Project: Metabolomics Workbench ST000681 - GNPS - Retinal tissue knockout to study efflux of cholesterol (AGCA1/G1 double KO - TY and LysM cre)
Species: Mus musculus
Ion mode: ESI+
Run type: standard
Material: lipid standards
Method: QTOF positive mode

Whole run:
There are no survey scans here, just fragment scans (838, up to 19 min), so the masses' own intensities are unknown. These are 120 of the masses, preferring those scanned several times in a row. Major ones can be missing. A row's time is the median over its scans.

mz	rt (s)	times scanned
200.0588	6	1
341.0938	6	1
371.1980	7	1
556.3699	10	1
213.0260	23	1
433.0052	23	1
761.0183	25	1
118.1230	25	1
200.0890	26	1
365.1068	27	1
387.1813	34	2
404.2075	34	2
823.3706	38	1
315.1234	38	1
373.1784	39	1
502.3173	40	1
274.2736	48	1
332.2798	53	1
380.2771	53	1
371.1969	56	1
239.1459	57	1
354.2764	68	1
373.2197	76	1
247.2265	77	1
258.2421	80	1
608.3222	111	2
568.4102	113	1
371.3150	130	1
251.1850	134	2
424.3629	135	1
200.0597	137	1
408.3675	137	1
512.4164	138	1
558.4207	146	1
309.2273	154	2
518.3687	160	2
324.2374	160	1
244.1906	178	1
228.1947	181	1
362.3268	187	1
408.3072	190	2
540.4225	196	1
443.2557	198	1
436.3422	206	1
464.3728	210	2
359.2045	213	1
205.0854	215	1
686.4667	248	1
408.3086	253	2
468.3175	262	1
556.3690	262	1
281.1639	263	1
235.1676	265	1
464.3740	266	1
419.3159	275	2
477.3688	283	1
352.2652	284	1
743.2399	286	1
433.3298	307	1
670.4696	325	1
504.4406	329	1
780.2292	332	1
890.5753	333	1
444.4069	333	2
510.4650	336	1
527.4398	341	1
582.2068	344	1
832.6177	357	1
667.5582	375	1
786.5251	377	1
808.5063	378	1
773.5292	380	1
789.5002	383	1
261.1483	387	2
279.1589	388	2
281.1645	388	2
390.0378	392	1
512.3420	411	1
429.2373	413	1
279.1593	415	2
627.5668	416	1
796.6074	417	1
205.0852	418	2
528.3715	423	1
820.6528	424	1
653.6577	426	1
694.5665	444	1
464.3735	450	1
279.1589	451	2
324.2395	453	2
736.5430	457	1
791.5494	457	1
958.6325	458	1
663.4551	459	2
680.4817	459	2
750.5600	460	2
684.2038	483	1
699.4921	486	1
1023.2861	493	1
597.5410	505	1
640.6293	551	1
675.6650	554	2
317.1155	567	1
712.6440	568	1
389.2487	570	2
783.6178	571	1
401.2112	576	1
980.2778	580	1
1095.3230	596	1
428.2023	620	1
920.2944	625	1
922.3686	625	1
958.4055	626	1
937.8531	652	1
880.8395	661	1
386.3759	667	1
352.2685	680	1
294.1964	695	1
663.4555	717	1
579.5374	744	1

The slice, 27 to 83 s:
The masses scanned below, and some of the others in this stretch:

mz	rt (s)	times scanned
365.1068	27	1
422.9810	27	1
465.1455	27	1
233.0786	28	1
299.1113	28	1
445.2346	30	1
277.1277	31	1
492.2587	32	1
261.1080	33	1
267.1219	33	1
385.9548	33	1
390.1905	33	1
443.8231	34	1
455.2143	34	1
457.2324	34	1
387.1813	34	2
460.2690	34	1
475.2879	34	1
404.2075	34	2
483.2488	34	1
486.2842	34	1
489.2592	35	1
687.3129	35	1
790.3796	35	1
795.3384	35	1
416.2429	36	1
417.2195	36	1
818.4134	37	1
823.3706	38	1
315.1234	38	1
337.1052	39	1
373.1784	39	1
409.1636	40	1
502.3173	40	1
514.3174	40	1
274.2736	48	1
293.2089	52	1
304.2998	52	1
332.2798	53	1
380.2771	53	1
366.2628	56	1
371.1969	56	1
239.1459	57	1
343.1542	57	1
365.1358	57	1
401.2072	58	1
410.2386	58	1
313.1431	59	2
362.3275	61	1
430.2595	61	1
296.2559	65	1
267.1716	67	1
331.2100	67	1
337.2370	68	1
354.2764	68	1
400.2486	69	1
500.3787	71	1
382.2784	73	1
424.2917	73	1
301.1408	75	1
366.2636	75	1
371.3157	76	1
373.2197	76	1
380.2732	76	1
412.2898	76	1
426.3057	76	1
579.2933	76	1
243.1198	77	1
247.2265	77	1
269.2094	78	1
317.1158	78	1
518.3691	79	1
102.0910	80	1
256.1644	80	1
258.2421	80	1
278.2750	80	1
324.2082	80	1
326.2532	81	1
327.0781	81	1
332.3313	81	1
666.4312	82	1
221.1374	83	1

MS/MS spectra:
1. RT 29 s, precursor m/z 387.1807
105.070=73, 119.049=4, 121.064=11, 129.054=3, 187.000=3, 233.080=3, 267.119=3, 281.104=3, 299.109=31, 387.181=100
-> [M+H]+ of C22H26O6; best candidate, uncertain: Cc1ccc(C2OC3COC(c4ccc(C)cc4)OC3C(C(O)CO)O2)cc1.
Possible structures for C22H26O6 [M+H]+ (probability): 0.61 Cc1ccc(C2OC3COC(c4ccc(C)cc4)OC3C(C(O)CO)O2)cc1 | 0.03 Cc1ccccc1C1OC2COC(c3ccccc3C)OC2C(C(O)CO)O1 | 0.36 other
Peak assignments: 105.070 C8H9+ | 119.049 C8H7O+ | 121.064 C8H9O+ | 233.080 C13H13O4+ | 387.181 precursor

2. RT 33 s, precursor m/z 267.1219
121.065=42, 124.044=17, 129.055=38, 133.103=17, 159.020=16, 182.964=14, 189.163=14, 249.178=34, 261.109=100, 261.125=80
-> Ion formula probably C12H20NaO5+. The call may need more than this one scan. Some main peaks are unassigned, so the spectrum may be mixed.

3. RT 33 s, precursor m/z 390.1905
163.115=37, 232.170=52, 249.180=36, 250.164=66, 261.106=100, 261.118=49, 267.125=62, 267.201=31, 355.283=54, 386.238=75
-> No formula scored well. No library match.

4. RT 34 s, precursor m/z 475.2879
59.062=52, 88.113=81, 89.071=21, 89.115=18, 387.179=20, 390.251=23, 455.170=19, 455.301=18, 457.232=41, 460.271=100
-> By mass alone: 89.071 C3H9N2O+. No formula scored well. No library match.

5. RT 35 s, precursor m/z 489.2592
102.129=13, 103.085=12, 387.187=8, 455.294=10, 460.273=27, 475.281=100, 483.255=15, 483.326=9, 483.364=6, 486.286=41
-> Ion formula probably C26H37N2O7+. Another ion of the same compound would help confirm this. Some main peaks are unassigned, so the spectrum may be mixed.

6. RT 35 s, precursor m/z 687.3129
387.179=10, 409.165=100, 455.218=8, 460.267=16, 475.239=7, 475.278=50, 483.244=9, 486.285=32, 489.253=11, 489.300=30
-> No formula scored well. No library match.

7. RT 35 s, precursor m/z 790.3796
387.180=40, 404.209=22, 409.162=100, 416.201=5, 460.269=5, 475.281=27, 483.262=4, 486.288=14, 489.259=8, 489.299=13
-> Elutes with scan 1, and together they fit one molecule, C22H26O6, as [M+H]+ there and [2M+NH4]+ here. So this ion is probably C44H56NO12+.
Peak assignments: 387.180 C22H27O6+ | 409.162 C24H25O6+ | 416.201 C30H26NO+ | 460.269 C26H38NO6+ | 475.281 C31H39O4+ | 486.288 C21H44NO11+ | 489.259 C31H37O5+ | 489.299 C32H41O4+

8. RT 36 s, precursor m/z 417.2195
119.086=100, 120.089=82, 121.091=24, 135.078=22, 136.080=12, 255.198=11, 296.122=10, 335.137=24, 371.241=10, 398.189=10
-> By mass alone: 119.086 C9H11+. No formula scored well. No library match.

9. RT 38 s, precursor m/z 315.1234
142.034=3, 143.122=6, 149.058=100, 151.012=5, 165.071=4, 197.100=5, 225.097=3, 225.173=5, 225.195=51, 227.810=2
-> Ion formula probably C18H19O5+.
Possible structures for C18H18O5 [M+H]+ (probability): 0.36 Diethylene glycol dibenzoate, O=C(OCCOCCOC(=O)c1ccccc1)c1ccccc1 | 0.64 other
Peak assignments: 149.058 C9H9O2+

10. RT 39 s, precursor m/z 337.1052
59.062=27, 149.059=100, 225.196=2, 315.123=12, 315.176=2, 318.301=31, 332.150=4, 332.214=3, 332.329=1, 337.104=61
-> [M+Na]+ of C18H18O5, probably Diethylene glycol dibenzoate, O=C(OCCOCCOC(=O)c1ccccc1)c1ccccc1. Another ion of the same compound would help confirm this.
Peak assignments: 149.059 C9H9O2+ (piece *CCOC(=O)c1ccccc1) | 337.104 precursor

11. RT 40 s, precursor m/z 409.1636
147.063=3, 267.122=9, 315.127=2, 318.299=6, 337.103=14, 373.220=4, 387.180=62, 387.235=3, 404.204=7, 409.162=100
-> Composition C22H26NaO6+; not identified further. Another ion of the same compound would help confirm this.

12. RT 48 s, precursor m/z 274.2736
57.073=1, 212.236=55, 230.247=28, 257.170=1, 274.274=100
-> Likely formula C16H35NO2 ([M+H]+, ion C16H36NO2+).
Possible structures (probability): 0.08 2-[2-(dodecylamino)ethoxy]ethanol, CCCCCCCCCCCCNCCOCCO as [M+H]+ | 0.04 3-(tridecylamino)propane-1,2-diol, CCCCCCCCCCCCCNCC(O)CO as [M+H]+ | 0.04 Palmitic acid, CCCCCCCCCCCCCCCC(=O)O as [M+NH4]+ | 0.84 other
Peak assignments: 212.236 C14H30N+ | 230.247 C14H32NO+ | 274.274 precursor

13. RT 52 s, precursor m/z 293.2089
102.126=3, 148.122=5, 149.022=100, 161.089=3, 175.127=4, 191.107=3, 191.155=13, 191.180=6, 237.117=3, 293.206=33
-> Formula candidates: C18H29O3+, score 0.18. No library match.

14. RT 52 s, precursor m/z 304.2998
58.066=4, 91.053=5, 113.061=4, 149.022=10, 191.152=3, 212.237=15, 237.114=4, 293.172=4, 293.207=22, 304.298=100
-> Ion formula probably C21H38N+.

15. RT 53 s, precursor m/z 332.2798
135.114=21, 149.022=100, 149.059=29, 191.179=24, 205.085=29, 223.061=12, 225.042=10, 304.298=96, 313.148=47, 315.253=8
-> Ion formula probably C18H38NO4+. Some main peaks are unassigned, so the spectrum may be mixed.

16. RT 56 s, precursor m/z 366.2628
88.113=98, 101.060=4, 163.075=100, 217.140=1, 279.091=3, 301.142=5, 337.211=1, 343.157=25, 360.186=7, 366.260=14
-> Formula candidates: C21H36NO4+, score 0.73. Assuming C21H36NO4+: peaks explained: 163.075 C10H11O2+, 101.060 C5H9O2+, 88.113 C5H14N+. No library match.

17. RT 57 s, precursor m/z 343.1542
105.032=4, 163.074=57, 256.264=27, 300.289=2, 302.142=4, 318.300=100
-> Ion formula probably C20H23O5+. Some main peaks are unassigned, so the spectrum may be mixed.

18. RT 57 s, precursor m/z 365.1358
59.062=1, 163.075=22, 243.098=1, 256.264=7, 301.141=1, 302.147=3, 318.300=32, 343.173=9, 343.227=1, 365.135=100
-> Ion formula probably C20H22NaO5+. Another ion of the same compound would help confirm this.

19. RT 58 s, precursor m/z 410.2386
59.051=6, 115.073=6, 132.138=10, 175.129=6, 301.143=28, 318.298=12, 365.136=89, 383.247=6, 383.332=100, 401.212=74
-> By mass alone: 132.138 C7H18NO+. No formula scored well. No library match.

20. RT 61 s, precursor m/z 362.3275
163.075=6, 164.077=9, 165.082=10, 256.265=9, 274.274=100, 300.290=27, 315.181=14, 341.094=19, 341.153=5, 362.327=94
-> Ion formula probably C20H44NO4+.
Peak assignments: 256.265 C16H34NO+ | 274.274 C16H36NO2+ | 300.290 C18H38NO2+ | 362.327 precursor

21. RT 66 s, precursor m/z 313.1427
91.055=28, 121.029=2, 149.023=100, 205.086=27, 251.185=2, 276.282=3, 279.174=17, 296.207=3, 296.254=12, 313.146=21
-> Likely Benzyl butyl phthalate, CCCCOC(=O)c1ccccc1C(=O)OCc1ccccc1 or a close isomer (C19H20O4, [M+H]+). Likely class: Benzene and substituted derivatives.
Possible structures for C19H20O4 [M+H]+ (probability): 0.44 Benzyl butyl phthalate, CCCCOC(=O)c1ccccc1C(=O)OCc1ccccc1 | 0.56 other
Peak assignments: 91.055 C7H7+ | 149.023 C8H5O3+ | 205.086 C12H13O3+ | 313.146 precursor

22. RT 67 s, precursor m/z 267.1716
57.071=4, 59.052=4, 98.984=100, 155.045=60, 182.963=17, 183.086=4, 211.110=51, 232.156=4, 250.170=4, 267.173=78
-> [M+H]+ of C12H27O4P, probably Tributyl phosphate, CCCCOP(=O)(OCCCC)OCCCC. Likely class: Organic phosphoric acids and derivatives.
Possible structures for C12H27O4P [M+H]+ (probability): 0.89 Tributyl phosphate, CCCCOP(=O)(OCCCC)OCCCC | 0.11 other
Peak assignments: 98.984 H4O4P+ | 155.045 C4H12O4P+ | 211.110 C8H20O4P+ (piece *OP(=O)(OCCCC)OCCCC) | 267.173 precursor

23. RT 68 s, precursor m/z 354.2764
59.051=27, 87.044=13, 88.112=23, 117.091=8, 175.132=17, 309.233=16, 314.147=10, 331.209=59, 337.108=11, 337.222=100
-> By mass alone: 88.112 C5H14N+, 87.044 C4H7O2+. No formula scored well. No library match.

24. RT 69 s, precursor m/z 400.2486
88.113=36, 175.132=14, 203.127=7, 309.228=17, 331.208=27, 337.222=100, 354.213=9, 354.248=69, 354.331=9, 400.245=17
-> Ion formula probably C24H34NO4+.
Peak assignments: 88.113 C5H14N+ | 175.132 C9H19O3+ | 203.127 C10H19O4+ | 400.245 precursor

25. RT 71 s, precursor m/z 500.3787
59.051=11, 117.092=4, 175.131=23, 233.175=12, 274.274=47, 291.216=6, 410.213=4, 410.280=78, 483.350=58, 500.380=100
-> Mass differences fit NH3 to 483.350. No formula scored well. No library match.

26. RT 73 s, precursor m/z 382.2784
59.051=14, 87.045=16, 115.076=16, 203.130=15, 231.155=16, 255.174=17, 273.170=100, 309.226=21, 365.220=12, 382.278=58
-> By mass alone: 87.045 C4H7O2+. Formula candidates: C18H40NO7+, score 0.29. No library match.

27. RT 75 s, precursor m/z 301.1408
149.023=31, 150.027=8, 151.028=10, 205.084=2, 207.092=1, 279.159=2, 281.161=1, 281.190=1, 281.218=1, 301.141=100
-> Likely formula C16H22O4 ([M+Na]+, ion C16H22NaO4+).
Peak assignments: 149.023 C8H5O3+ | 301.141 precursor

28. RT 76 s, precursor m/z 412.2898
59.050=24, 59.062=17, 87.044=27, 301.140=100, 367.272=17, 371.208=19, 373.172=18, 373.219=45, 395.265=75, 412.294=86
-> By mass alone: 87.044 C4H7O2+. No formula scored well. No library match.

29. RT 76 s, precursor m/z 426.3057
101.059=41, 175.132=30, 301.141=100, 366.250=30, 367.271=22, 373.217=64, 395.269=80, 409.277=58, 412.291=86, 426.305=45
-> Mass differences fit NH3 to 409.277. No formula scored well. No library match.

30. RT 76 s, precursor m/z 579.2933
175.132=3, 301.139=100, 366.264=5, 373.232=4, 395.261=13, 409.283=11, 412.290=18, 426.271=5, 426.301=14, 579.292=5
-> Ion formula probably C32H44NaO8+.
Peak assignments: 301.139 C16H22NaO4+ | 373.232 C21H34NaO4+ | 579.292 precursor

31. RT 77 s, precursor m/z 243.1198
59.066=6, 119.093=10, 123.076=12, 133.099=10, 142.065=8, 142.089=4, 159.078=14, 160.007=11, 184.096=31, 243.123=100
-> No formula scored well. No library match.

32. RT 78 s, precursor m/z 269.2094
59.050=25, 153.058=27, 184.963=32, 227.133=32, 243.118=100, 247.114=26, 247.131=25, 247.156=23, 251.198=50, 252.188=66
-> Mass differences fit H2O to 251.198. By mass alone: 59.050 C3H7O+. No formula scored well. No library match.

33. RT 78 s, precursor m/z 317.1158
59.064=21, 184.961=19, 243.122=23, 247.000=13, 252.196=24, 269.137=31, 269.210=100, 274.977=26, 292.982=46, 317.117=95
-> Appears at about the same time as scan 27, and the two masses fit one molecule, C16H22O4, as [M+Na]+ there and [M+K]+ here. That would make the ion C16H22KO4+.

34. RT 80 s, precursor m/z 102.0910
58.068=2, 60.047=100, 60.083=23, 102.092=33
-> Ion formula probably C5H12NO+. Some main peaks are unassigned, so the spectrum may be mixed.

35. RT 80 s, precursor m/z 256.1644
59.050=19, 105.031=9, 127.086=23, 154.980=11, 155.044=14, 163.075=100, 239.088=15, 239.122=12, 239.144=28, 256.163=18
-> By mass alone: 59.050 C3H7O+. Formula candidates: C12H22N3O3+, score 0.10. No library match.

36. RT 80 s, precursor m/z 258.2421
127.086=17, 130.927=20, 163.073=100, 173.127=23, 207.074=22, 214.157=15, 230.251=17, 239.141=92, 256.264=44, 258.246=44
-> No formula scored well. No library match.

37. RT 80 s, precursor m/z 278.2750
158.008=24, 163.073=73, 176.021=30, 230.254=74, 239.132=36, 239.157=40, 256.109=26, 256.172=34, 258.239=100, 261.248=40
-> Mass differences fit NH3 to 261.248. No formula scored well. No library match.

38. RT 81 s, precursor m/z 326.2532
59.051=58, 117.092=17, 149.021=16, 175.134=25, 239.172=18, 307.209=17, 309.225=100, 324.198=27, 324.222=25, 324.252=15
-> Ion formula probably C15H36NO6+. The call may need more than this one scan. Some main peaks are unassigned, so the spectrum may be mixed.

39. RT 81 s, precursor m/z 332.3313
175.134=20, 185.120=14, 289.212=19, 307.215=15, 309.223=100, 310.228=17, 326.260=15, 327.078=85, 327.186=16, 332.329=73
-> Ion formula probably C23H42N+. A better scan would help confirm this. Some main peaks are unassigned, so the spectrum may be mixed.

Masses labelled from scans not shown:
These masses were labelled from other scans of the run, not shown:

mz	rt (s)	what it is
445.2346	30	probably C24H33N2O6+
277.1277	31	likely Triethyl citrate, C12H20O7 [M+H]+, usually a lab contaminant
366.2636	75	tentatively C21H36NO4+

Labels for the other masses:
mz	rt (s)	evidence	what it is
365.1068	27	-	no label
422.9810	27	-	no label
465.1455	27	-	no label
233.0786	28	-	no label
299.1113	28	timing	probably [M+Na]+ of the molecule that gives 277.1277 (likely Triethyl citrate), usually a lab contaminant
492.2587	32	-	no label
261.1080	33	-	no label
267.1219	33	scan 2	tentatively C12H20NaO5+ (the spectrum may be mixed)
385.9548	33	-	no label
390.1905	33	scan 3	no label
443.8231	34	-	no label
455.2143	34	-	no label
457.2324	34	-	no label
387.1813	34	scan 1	tentatively Cc1ccc(C2OC3COC(c4ccc(C)cc4)OC3C(C(O)CO)O2)cc1, C22H26O6 [M+H]+
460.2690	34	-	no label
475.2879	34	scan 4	no label
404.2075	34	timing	probably [M+NH4]+ of the molecule that gives 387.1813 (C22H26O6)
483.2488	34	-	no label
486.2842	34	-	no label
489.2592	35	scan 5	tentatively C26H37N2O7+ (the spectrum may be mixed)
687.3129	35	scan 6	no label
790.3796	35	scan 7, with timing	probably [2M+NH4]+ of the molecule that gives 387.1813 (C22H26O6)
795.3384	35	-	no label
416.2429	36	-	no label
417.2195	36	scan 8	no label
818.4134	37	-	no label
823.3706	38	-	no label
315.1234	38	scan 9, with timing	probably [M+H]+ of the molecule that gives 337.1052 (likely Diethylene glycol dibenzoate), usually a lab contaminant
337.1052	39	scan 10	likely Diethylene glycol dibenzoate, C18H18O5 [M+Na]+, usually a lab contaminant
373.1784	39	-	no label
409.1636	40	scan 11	probably C22H26NaO6+
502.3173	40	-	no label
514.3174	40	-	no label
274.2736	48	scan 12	probably C16H35NO2 [M+H]+
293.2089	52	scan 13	no label
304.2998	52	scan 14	tentatively C21H38N+
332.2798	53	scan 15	tentatively C18H38NO4+ (the spectrum may be mixed)
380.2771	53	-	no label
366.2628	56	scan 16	no label
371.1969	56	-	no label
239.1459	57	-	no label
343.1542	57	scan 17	tentatively C20H23O5+ (the spectrum may be mixed)
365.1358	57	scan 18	tentatively C20H22NaO5+
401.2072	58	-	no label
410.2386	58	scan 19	no label
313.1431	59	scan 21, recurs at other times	likely Benzyl butyl phthalate or an isomer, C19H20O4 [M+H]+, usually a lab contaminant (perhaps background, or a peak's tail)
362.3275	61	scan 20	tentatively C20H44NO4+
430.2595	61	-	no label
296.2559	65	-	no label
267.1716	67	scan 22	likely Tributyl phosphate, C12H27O4P [M+H]+, usually a lab contaminant
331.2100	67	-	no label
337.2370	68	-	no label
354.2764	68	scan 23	no label
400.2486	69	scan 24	tentatively C24H34NO4+
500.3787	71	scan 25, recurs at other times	no label (perhaps background, or a peak's tail)
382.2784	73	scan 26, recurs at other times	no label (perhaps background, or a peak's tail)
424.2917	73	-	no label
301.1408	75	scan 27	probably C16H22O4 [M+Na]+
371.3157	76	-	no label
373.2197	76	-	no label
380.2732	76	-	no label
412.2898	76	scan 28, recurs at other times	no label (perhaps background, or a peak's tail)
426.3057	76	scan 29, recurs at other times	no label (perhaps background, or a peak's tail)
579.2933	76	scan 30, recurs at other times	tentatively C32H44NaO8+ (perhaps background, or a peak's tail)
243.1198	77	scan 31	no label
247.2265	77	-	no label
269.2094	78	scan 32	no label
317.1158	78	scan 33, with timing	probably [M+K]+ of the molecule that gives 301.1408 (C16H22O4)
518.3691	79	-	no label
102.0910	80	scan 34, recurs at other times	tentatively C5H12NO+ (the spectrum may be mixed) (perhaps background, or a peak's tail)
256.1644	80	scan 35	no label
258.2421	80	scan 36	no label
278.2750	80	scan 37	no label
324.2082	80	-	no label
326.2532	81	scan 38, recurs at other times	tentatively C15H36NO6+ (the spectrum may be mixed) (perhaps background, or a peak's tail)
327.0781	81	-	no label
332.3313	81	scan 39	tentatively C23H42N+ (the spectrum may be mixed)
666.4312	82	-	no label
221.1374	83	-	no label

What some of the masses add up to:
- At 31 s, 2 masses probably come from one molecule, likely Triethyl citrate (C12H20O7), usually a lab contaminant: 277.1277 [M+H]+ and 299.1113 [M+Na]+.
- At 34 s, 3 masses probably come from one molecule, tentatively Cc1ccc(C2OC3COC(c4ccc(C)cc4)OC3C(C(O)CO)O2)cc1 (C22H26O6): 387.1813 [M+H]+, 404.2075 [M+NH4]+ and 790.3796 [2M+NH4]+.
- At 39 s, 2 masses probably come from one molecule, likely Diethylene glycol dibenzoate (C18H18O5), usually a lab contaminant: 337.1052 [M+Na]+ and 315.1234 [M+H]+.
- At 75 s, 2 masses probably come from one molecule, C16H22O4: 301.1408 [M+Na]+ and 317.1158 [M+K]+.